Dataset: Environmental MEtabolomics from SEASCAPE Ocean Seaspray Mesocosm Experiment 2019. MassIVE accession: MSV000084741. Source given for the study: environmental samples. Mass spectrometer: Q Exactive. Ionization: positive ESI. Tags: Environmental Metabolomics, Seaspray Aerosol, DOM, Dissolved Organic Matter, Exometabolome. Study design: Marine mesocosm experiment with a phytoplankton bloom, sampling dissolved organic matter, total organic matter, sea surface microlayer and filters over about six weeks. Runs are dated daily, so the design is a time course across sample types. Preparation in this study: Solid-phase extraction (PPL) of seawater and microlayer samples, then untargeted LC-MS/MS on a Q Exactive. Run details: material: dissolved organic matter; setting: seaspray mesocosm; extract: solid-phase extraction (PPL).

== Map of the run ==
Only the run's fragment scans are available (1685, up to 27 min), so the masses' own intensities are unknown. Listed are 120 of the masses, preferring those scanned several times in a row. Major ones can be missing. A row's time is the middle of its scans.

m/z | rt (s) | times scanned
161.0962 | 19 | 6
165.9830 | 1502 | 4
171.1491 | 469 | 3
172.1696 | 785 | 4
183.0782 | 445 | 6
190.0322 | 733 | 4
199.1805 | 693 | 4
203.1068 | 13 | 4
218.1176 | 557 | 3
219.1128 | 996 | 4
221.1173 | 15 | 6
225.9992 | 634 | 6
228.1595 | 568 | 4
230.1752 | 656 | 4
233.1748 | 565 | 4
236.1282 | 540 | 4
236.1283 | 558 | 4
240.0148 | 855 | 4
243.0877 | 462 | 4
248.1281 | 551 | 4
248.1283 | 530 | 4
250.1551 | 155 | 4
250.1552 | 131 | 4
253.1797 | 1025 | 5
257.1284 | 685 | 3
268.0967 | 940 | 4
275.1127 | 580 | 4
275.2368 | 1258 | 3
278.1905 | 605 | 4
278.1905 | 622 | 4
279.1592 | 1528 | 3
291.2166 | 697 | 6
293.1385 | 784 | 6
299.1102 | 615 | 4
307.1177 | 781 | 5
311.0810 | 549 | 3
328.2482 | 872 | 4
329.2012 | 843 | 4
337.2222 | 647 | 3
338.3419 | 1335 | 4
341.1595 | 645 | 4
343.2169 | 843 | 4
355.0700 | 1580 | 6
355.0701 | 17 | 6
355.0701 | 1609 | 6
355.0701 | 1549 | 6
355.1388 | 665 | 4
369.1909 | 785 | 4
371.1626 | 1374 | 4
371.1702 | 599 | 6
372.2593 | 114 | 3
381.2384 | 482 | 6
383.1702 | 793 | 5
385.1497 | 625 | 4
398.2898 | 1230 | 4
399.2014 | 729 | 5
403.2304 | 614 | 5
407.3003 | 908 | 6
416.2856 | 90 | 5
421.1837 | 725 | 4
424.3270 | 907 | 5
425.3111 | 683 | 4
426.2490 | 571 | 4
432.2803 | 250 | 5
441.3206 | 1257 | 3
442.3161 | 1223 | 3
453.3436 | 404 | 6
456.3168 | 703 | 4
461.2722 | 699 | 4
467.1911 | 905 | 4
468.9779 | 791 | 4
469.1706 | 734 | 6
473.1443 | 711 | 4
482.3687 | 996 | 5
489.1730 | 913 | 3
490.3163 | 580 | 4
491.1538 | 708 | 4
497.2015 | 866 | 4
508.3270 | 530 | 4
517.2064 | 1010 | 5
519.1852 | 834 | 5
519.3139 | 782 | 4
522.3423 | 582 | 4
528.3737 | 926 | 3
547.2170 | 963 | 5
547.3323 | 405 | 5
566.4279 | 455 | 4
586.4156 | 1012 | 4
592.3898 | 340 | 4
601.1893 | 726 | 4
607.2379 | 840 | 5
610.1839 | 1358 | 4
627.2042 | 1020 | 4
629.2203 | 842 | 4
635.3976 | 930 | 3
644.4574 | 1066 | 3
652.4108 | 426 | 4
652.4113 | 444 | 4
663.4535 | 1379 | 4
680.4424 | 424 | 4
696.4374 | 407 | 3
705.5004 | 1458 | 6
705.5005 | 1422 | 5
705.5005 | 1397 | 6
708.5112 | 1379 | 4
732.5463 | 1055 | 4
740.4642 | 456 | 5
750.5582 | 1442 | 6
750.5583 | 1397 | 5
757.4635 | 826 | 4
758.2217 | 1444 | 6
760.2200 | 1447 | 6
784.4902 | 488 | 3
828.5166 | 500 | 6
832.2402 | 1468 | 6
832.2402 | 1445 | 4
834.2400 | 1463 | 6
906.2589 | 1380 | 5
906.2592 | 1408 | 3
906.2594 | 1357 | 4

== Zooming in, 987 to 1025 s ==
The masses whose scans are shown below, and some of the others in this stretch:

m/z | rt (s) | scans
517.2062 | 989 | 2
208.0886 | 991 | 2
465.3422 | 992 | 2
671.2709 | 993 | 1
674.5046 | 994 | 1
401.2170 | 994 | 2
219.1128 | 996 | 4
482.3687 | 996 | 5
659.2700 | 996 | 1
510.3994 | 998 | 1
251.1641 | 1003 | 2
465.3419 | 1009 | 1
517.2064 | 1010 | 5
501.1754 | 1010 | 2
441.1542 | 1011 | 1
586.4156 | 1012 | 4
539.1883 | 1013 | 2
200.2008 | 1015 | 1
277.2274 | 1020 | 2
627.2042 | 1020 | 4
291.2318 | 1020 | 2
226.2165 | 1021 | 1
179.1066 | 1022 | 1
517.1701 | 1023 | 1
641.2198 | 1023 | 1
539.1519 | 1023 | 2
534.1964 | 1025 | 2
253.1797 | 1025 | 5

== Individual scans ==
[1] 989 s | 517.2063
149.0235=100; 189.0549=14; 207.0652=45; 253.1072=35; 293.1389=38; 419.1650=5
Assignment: C27H33O10+; most likely C27H32O10 as [M+H]+. No structure assigned.
Annotated peaks:
- 293.1389 C16H21O5+
- 253.1072 C13H17O5+
- 207.0652 C11H11O4+
- 189.0549 C11H9O3+
- 149.0235 C8H5O3+

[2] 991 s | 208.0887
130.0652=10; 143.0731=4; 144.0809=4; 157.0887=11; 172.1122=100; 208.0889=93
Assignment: C12H15ClN+; most likely C12H14ClN as [M+H]+. No structure assigned.
Annotated peaks:
- 208.0889 C12H15ClN+ precursor
- 172.1122 C12H14N+ loss of HCl
- 144.0809 C10H10N+ loss of C2H5Cl
- 130.0652 C9H8N+ loss of C3H7Cl

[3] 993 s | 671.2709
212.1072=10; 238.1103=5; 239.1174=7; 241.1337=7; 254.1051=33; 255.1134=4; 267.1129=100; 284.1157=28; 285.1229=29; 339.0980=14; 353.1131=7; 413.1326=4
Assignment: Best ion formula, uncertain: C36H39N4O9+.
Annotated peaks:
- 413.1326 C21H21N2O7+
- 353.1131 C19H17N2O5+
- 339.0980 C18H15N2O5+
- 285.1229 C16H17N2O3+
- 284.1157 C16H16N2O3+•
- 267.1129 C16H15N2O2+
- 255.1134 C15H15N2O2+
- 254.1051 C15H14N2O2+•
- 241.1337 C15H17N2O+
- 239.1174 C15H15N2O+
- 212.1072 C14H14NO+

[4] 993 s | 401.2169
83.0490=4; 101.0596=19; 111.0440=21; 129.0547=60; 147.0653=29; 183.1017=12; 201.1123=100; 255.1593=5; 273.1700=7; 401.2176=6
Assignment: Ion formula C20H33O8+; adduct and structure open. Class: Carboxylic acids and derivatives.
Annotated peaks:
- 401.2176 C20H33O8+ precursor
- 273.1700 C14H25O5+
- 255.1593 C14H23O4+
- 201.1123 C10H17O4+
- 183.1017 C10H15O3+
- 147.0653 C6H11O4+
- 129.0547 C6H9O3+
- 111.0440 C6H7O2+
- 101.0596 C5H9O2+
- 83.0490 C5H7O+

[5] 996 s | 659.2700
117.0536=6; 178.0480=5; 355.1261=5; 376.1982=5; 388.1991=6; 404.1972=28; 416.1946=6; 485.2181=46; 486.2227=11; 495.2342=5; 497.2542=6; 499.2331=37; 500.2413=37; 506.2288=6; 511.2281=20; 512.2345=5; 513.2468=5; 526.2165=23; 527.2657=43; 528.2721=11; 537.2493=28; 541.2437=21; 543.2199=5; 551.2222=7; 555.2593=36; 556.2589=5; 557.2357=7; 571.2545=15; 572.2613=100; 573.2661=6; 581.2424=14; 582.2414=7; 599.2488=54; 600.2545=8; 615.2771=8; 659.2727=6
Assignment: C35H39N4O9+; most likely C35H38N4O9 as [M+H]+. No structure assigned.
Annotated peaks:
- 659.2727 C35H39N4O9+ precursor
- 599.2488 C33H35N4O7+ loss of C2H4O2
- 571.2545 C32H35N4O6+ loss of C3H4O3
- 527.2657 C31H35N4O4+
- 526.2165 C27H32N3O8+
- 506.2288 C28H32N3O6+
- 404.1972 C24H26N3O3+

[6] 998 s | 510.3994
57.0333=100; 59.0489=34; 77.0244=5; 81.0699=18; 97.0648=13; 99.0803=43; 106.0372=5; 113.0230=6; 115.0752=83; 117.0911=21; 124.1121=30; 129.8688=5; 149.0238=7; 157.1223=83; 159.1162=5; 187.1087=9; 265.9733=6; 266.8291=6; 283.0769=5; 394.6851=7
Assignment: Best ion formula, uncertain: C26H56NO8+. Class: Organooxygen compounds.
Annotated peaks:
- 159.1162 C12H15+
- 157.1223 C9H17O2+
- 149.0238 C8H5O3+
- 117.0911 C6H13O2+
- 115.0752 C6H11O2+
- 113.0230 C5H5O3+
- 99.0803 C6H11O+
- 97.0648 C6H9O+
- 81.0699 C6H9+
- 59.0489 C3H7O+
- 57.0333 C3H5O+

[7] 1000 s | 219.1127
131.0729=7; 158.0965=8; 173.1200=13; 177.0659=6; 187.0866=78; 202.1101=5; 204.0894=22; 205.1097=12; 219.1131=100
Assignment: C12H15N2O2+; most likely C12H14N2O2 as [M+H]+. No structure assigned.
Ranked candidates for C12H14N2O2 [M+H]+:
- 2,2,4-trimethyl-6-nitro-1H-quinoline, CC1=CC(C)(C)Nc2ccc([N+](=O)[O-])cc21: 0.31
- 2,2,4-trimethyl-7-nitro-1H-quinoline, CC1=CC(C)(C)Nc2cc([N+](=O)[O-])ccc21: 0.21
- 1,3,3-trimethyl-2-methylidene-5-nitroindole, C=C1N(C)c2ccc([N+](=O)[O-])cc2C1(C)C: 0.06
- none of these: 0.42
Annotated peaks:
- 219.1131 C12H15N2O2+ precursor
- 204.0894 C11H12N2O2+•
- 187.0866 C11H11N2O+ loss of CH4O
- 177.0659 C9H9N2O2+ loss of C3H6
- 158.0965 C11H12N+ loss of CH3NO2

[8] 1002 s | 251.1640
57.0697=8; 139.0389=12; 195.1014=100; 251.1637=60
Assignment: Tentatively 3,5-Di-Tert-Butyl-4-Hydroxybenzoic Acid, CC(C)(C)c1cc(C(=O)O)cc(C(C)(C)C)c1O (C15H22O3, [M+H]+). Class: Benzene and substituted derivatives.
Ranked candidates for C15H22O3 [M+H]+:
- 3,5-Di-Tert-Butyl-4-Hydroxybenzoic Acid, CC(C)(C)c1cc(C(=O)O)cc(C(C)(C)C)c1O: 0.57
- none of these: 0.43
Annotated peaks:
- 251.1637 C15H23O3+ precursor
- 195.1014 C11H15O3+ loss of C4H8
- 139.0389 C7H7O3+
- 57.0697 C4H9+

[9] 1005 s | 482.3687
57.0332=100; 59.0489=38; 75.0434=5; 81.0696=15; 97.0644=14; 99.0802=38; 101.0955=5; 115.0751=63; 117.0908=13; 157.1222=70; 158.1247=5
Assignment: C24H52NO8+; most likely C24H48O8 as [M+NH4]+. No structure assigned. Class: Organooxygen compounds.
Ranked candidates for C24H48O8 [M+NH4]+:
- C=CCOCC(C)OCC(C)OCC(C)OCC(C)OCC(C)OCC(C)OCC(C)O (in silico): 0.22
- none of these: 0.78
Annotated peaks:
- 157.1222 C9H17O2+
- 117.0908 C6H13O2+
- 115.0751 C6H11O2+
- 101.0955 C6H13O+
- 99.0802 C6H11O+
- 97.0644 C6H9O+
- 81.0696 C6H9+
- 75.0434 C3H7O2+
- 59.0489 C3H7O+
- 57.0332 C3H5O+

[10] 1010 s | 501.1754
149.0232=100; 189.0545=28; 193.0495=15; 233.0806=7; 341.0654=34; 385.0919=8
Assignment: Ion formula C26H29O10+; adduct and structure open.
Annotated peaks:
- 385.0919 C20H17O8+
- 341.0654 C18H13O7+
- 233.0806 C13H13O4+
- 193.0495 C10H9O4+
- 189.0545 C11H9O3+
- 149.0232 C8H5O3+

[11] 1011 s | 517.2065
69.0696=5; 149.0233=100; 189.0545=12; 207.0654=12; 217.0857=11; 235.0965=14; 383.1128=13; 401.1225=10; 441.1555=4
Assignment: Best ion formula, uncertain: C27H33O10+.
Annotated peaks:
- 401.1225 C21H21O8+
- 383.1128 C21H19O7+
- 235.0965 C13H15O4+
- 217.0857 C13H13O3+
- 207.0654 C11H11O4+
- 189.0545 C11H9O3+
- 149.0233 C8H5O3+
- 69.0696 C5H9+

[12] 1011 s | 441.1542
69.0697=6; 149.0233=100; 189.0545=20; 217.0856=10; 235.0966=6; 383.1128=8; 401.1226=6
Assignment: Tentatively pharacine, O=C1OCCCCOC(=O)c2ccc(cc2)C(=O)OCCCCOC(=O)c2ccc1cc2 or a related isomer (C24H24O8, [M+H]+). Class: Benzene and substituted derivatives.
Annotated peaks:
- 401.1226 C21H21O8+ loss of C3H4
- 383.1128 C21H19O7+ loss of C3H6O
- 235.0966 C13H15O4+
- 217.0856 C13H13O3+
- 189.0545 C11H9O3+
- 149.0233 C8H5O3+
- 69.0697 C5H9+

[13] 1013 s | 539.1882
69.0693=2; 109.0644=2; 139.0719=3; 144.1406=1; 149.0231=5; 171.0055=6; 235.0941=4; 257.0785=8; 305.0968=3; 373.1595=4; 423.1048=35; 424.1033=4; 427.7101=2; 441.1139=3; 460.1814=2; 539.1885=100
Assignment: C27H32NaO10+; most likely C27H32O10 as [M+Na]+. No structure assigned. Class: Benzene and substituted derivatives.
Annotated peaks:
- 539.1885 C27H32NaO10+ precursor
- 441.1139 C21H22NaO9+ loss of C6H10O
- 423.1048 C21H20NaO8+
- 257.0785 C13H14NaO4+
- 235.0941 C11H16NaO4+
- 149.0231 C8H5O3+
- 139.0719 C6H12NaO2+
- 109.0644 C7H9O+
- 69.0693 C5H9+

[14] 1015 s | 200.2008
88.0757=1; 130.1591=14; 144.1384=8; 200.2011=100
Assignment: C12H26NO+; most likely C12H25NO as [M+H]+. No structure assigned.
Ranked candidates for C12H25NO [M+H]+:
- N,N-dibutylbutanamide, CCCCN(CCCC)C(=O)CCC: 0.28
- N,N-dibutyl-2-methylpropanamide, CCCCN(CCCC)C(=O)C(C)C: 0.14
- none of these: 0.58
Annotated peaks:
- 200.2011 C12H26NO+ precursor
- 144.1384 C8H18NO+ loss of C4H8
- 130.1591 C8H20N+ loss of C4H6O
- 88.0757 C4H10NO+

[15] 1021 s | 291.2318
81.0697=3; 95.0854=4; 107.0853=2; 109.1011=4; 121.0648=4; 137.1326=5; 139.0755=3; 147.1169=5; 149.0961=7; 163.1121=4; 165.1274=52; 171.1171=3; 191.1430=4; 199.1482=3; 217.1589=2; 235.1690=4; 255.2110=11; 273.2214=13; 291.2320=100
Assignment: Ion formula C19H31O2+; adduct and structure open.
Annotated peaks:
- 291.2320 C19H31O2+ precursor
- 273.2214 C19H29O+ loss of H2O
- 255.2110 C19H27+ loss of 2 H2O
- 235.1690 C15H23O2+ loss of C4H8
- 217.1589 C15H21O+ loss of C4H10O
- 191.1430 C13H19O+
- 165.1274 C11H17O+
- 163.1121 C11H15O+
- 149.0961 C10H13O+
- 147.1169 C11H15+
- 139.0755 C8H11O2+
- 137.1326 C10H17+
- 121.0648 C8H9O+
- 109.1011 C8H13+
- 107.0853 C8H11+
- 95.0854 C7H11+
- 81.0697 C6H9+

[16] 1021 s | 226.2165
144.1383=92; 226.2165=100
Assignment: C14H28NO+; most likely C14H27NO as [M+H]+. No structure assigned.
Ranked candidates for C14H27NO [M+H]+:
- N-cyclohexyloctanamide, CCCCCCCC(=O)NC1CCCCC1: 0.28
- N-(cyclopentylmethyl)octanamide, CCCCCCCC(=O)NCC1CCCC1: 0.07
- N-cyclohexyl-N-methylheptanamide, CCCCCCC(=O)N(C)C1CCCCC1: 0.03
- none of these: 0.62
Annotated peaks:
- 226.2165 C14H28NO+ precursor
- 144.1383 C8H18NO+ loss of C6H10

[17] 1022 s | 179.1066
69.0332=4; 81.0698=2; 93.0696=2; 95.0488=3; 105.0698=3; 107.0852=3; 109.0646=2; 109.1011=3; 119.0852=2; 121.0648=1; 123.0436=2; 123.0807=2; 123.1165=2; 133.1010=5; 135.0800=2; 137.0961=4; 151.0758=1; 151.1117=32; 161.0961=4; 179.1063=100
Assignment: Ion formula C11H15O2+; adduct and structure open.
Annotated peaks:
- 179.1063 C11H15O2+ precursor
- 161.0961 C11H13O+ loss of H2O
- 151.1117 C10H15O+ loss of CO
- 151.0758 C9H11O2+ loss of C2H4
- 137.0961 C9H13O+ loss of C2H2O
- 135.0800 C9H11O+ loss of C2H4O
- 133.1010 C10H13+ loss of CH2O2
- 123.1165 C9H15+ loss of C2O2
- 123.0807 C8H11O+ loss of C3H4O
- 123.0436 C7H7O2+ loss of C4H8
- 121.0648 C8H9O+ loss of C3H6O
- 119.0852 C9H11+ loss of C2H4O2
- 109.1011 C8H13+ loss of C3H2O2
- 109.0646 C7H9O+ loss of C4H6O
- 107.0852 C8H11+ loss of C3H4O2
- 105.0698 C8H9+ loss of C3H6O2
- 95.0488 C6H7O+ loss of C5H8O
- 93.0696 C7H9+ loss of C4H6O2
- 81.0698 C6H9+ loss of C5H6O2
- 69.0332 C4H5O+

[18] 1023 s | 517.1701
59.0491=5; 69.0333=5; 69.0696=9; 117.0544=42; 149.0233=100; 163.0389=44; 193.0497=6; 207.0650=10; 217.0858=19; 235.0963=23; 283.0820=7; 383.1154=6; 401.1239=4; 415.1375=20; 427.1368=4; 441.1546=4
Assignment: Ion formula C26H29O11+; adduct and structure open.
Annotated peaks:
- 441.1546 C24H25O8+ loss of C2H4O3
- 427.1368 C23H23O8+ loss of C3H6O3
- 415.1375 C22H23O8+
- 401.1239 C21H21O8+
- 235.0963 C13H15O4+
- 217.0858 C13H13O3+
- 207.0650 C11H11O4+
- 193.0497 C10H9O4+
- 163.0389 C9H7O3+
- 149.0233 C8H5O3+
- 117.0544 C5H9O3+
- 69.0696 C5H9+
- 69.0333 C4H5O+
- 59.0491 C3H7O+

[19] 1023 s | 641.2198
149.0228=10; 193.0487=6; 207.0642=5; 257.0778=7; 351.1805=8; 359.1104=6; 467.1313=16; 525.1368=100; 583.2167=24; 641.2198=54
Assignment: C31H38NaO13+; most likely C31H38O13 as [M+Na]+. No structure assigned.
Annotated peaks:
- 641.2198 C31H38NaO13+ precursor
- 583.2167 C31H35O11+
- 525.1368 C25H26NaO11+
- 467.1313 C23H24NaO9+
- 359.1104 C17H20NaO7+
- 351.1805 C19H27O6+
- 257.0778 C13H14NaO4+
- 207.0642 C11H11O4+
- 193.0487 C10H9O4+
- 149.0228 C8H5O3+

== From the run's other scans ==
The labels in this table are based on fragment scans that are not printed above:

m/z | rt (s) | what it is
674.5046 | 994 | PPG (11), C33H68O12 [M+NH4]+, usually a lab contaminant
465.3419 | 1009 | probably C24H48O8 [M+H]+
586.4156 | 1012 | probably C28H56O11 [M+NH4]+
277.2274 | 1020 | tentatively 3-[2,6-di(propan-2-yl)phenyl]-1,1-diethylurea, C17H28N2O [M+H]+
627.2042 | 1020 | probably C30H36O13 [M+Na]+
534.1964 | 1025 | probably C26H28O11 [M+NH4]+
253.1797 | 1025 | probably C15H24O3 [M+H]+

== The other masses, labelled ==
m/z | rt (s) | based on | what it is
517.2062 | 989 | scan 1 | probably C27H32O10 [M+H]+
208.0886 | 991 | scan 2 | probably C12H14ClN [M+H]+
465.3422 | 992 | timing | probably [M+H]+ of the molecule that gives 482.3687 (C24H48O8)
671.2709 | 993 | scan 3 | tentatively C36H39N4O9+
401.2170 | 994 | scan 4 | C20H33O8+
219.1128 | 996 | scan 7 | probably C12H14N2O2 [M+H]+
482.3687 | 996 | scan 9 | probably C24H48O8 [M+NH4]+
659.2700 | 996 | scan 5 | probably C35H38N4O9 [M+H]+
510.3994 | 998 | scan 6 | tentatively C26H56NO8+
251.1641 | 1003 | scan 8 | tentatively 3,5-Di-Tert-Butyl-4-Hydroxybenzoic Acid, C15H22O3 [M+H]+, usually a lab contaminant
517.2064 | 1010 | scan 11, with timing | probably [M+H]+ of the molecule that gives 539.1883 (C27H32O10)
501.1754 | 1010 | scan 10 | C26H29O10+
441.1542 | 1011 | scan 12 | tentatively pharacine or an isomer, C24H24O8 [M+H]+, usually a lab contaminant
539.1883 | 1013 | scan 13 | probably C27H32O10 [M+Na]+
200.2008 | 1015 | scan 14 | probably C12H25NO [M+H]+
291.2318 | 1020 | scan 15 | C19H31O2+
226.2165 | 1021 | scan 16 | probably C14H27NO [M+H]+
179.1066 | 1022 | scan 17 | C11H15O2+
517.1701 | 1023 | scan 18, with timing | probably [M+H]+ of the molecule that gives 534.1964 (C26H28O11)
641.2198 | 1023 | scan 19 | probably C31H38O13 [M+Na]+
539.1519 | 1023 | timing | probably [M+Na]+ of the molecule that gives 534.1964 (C26H28O11)

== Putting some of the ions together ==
- At 996 s, 2 masses probably come from one molecule, C24H48O8: 482.3687 [M+NH4]+ and 465.3422 [M+H]+.
- At 1013 s, 2 masses probably come from one molecule, C27H32O10: 539.1883 [M+Na]+ and 517.2064 [M+H]+.
- At 1025 s, 3 masses probably come from one molecule, C26H28O11: 534.1964 [M+NH4]+, 517.1701 [M+H]+ and 539.1519 [M+Na]+.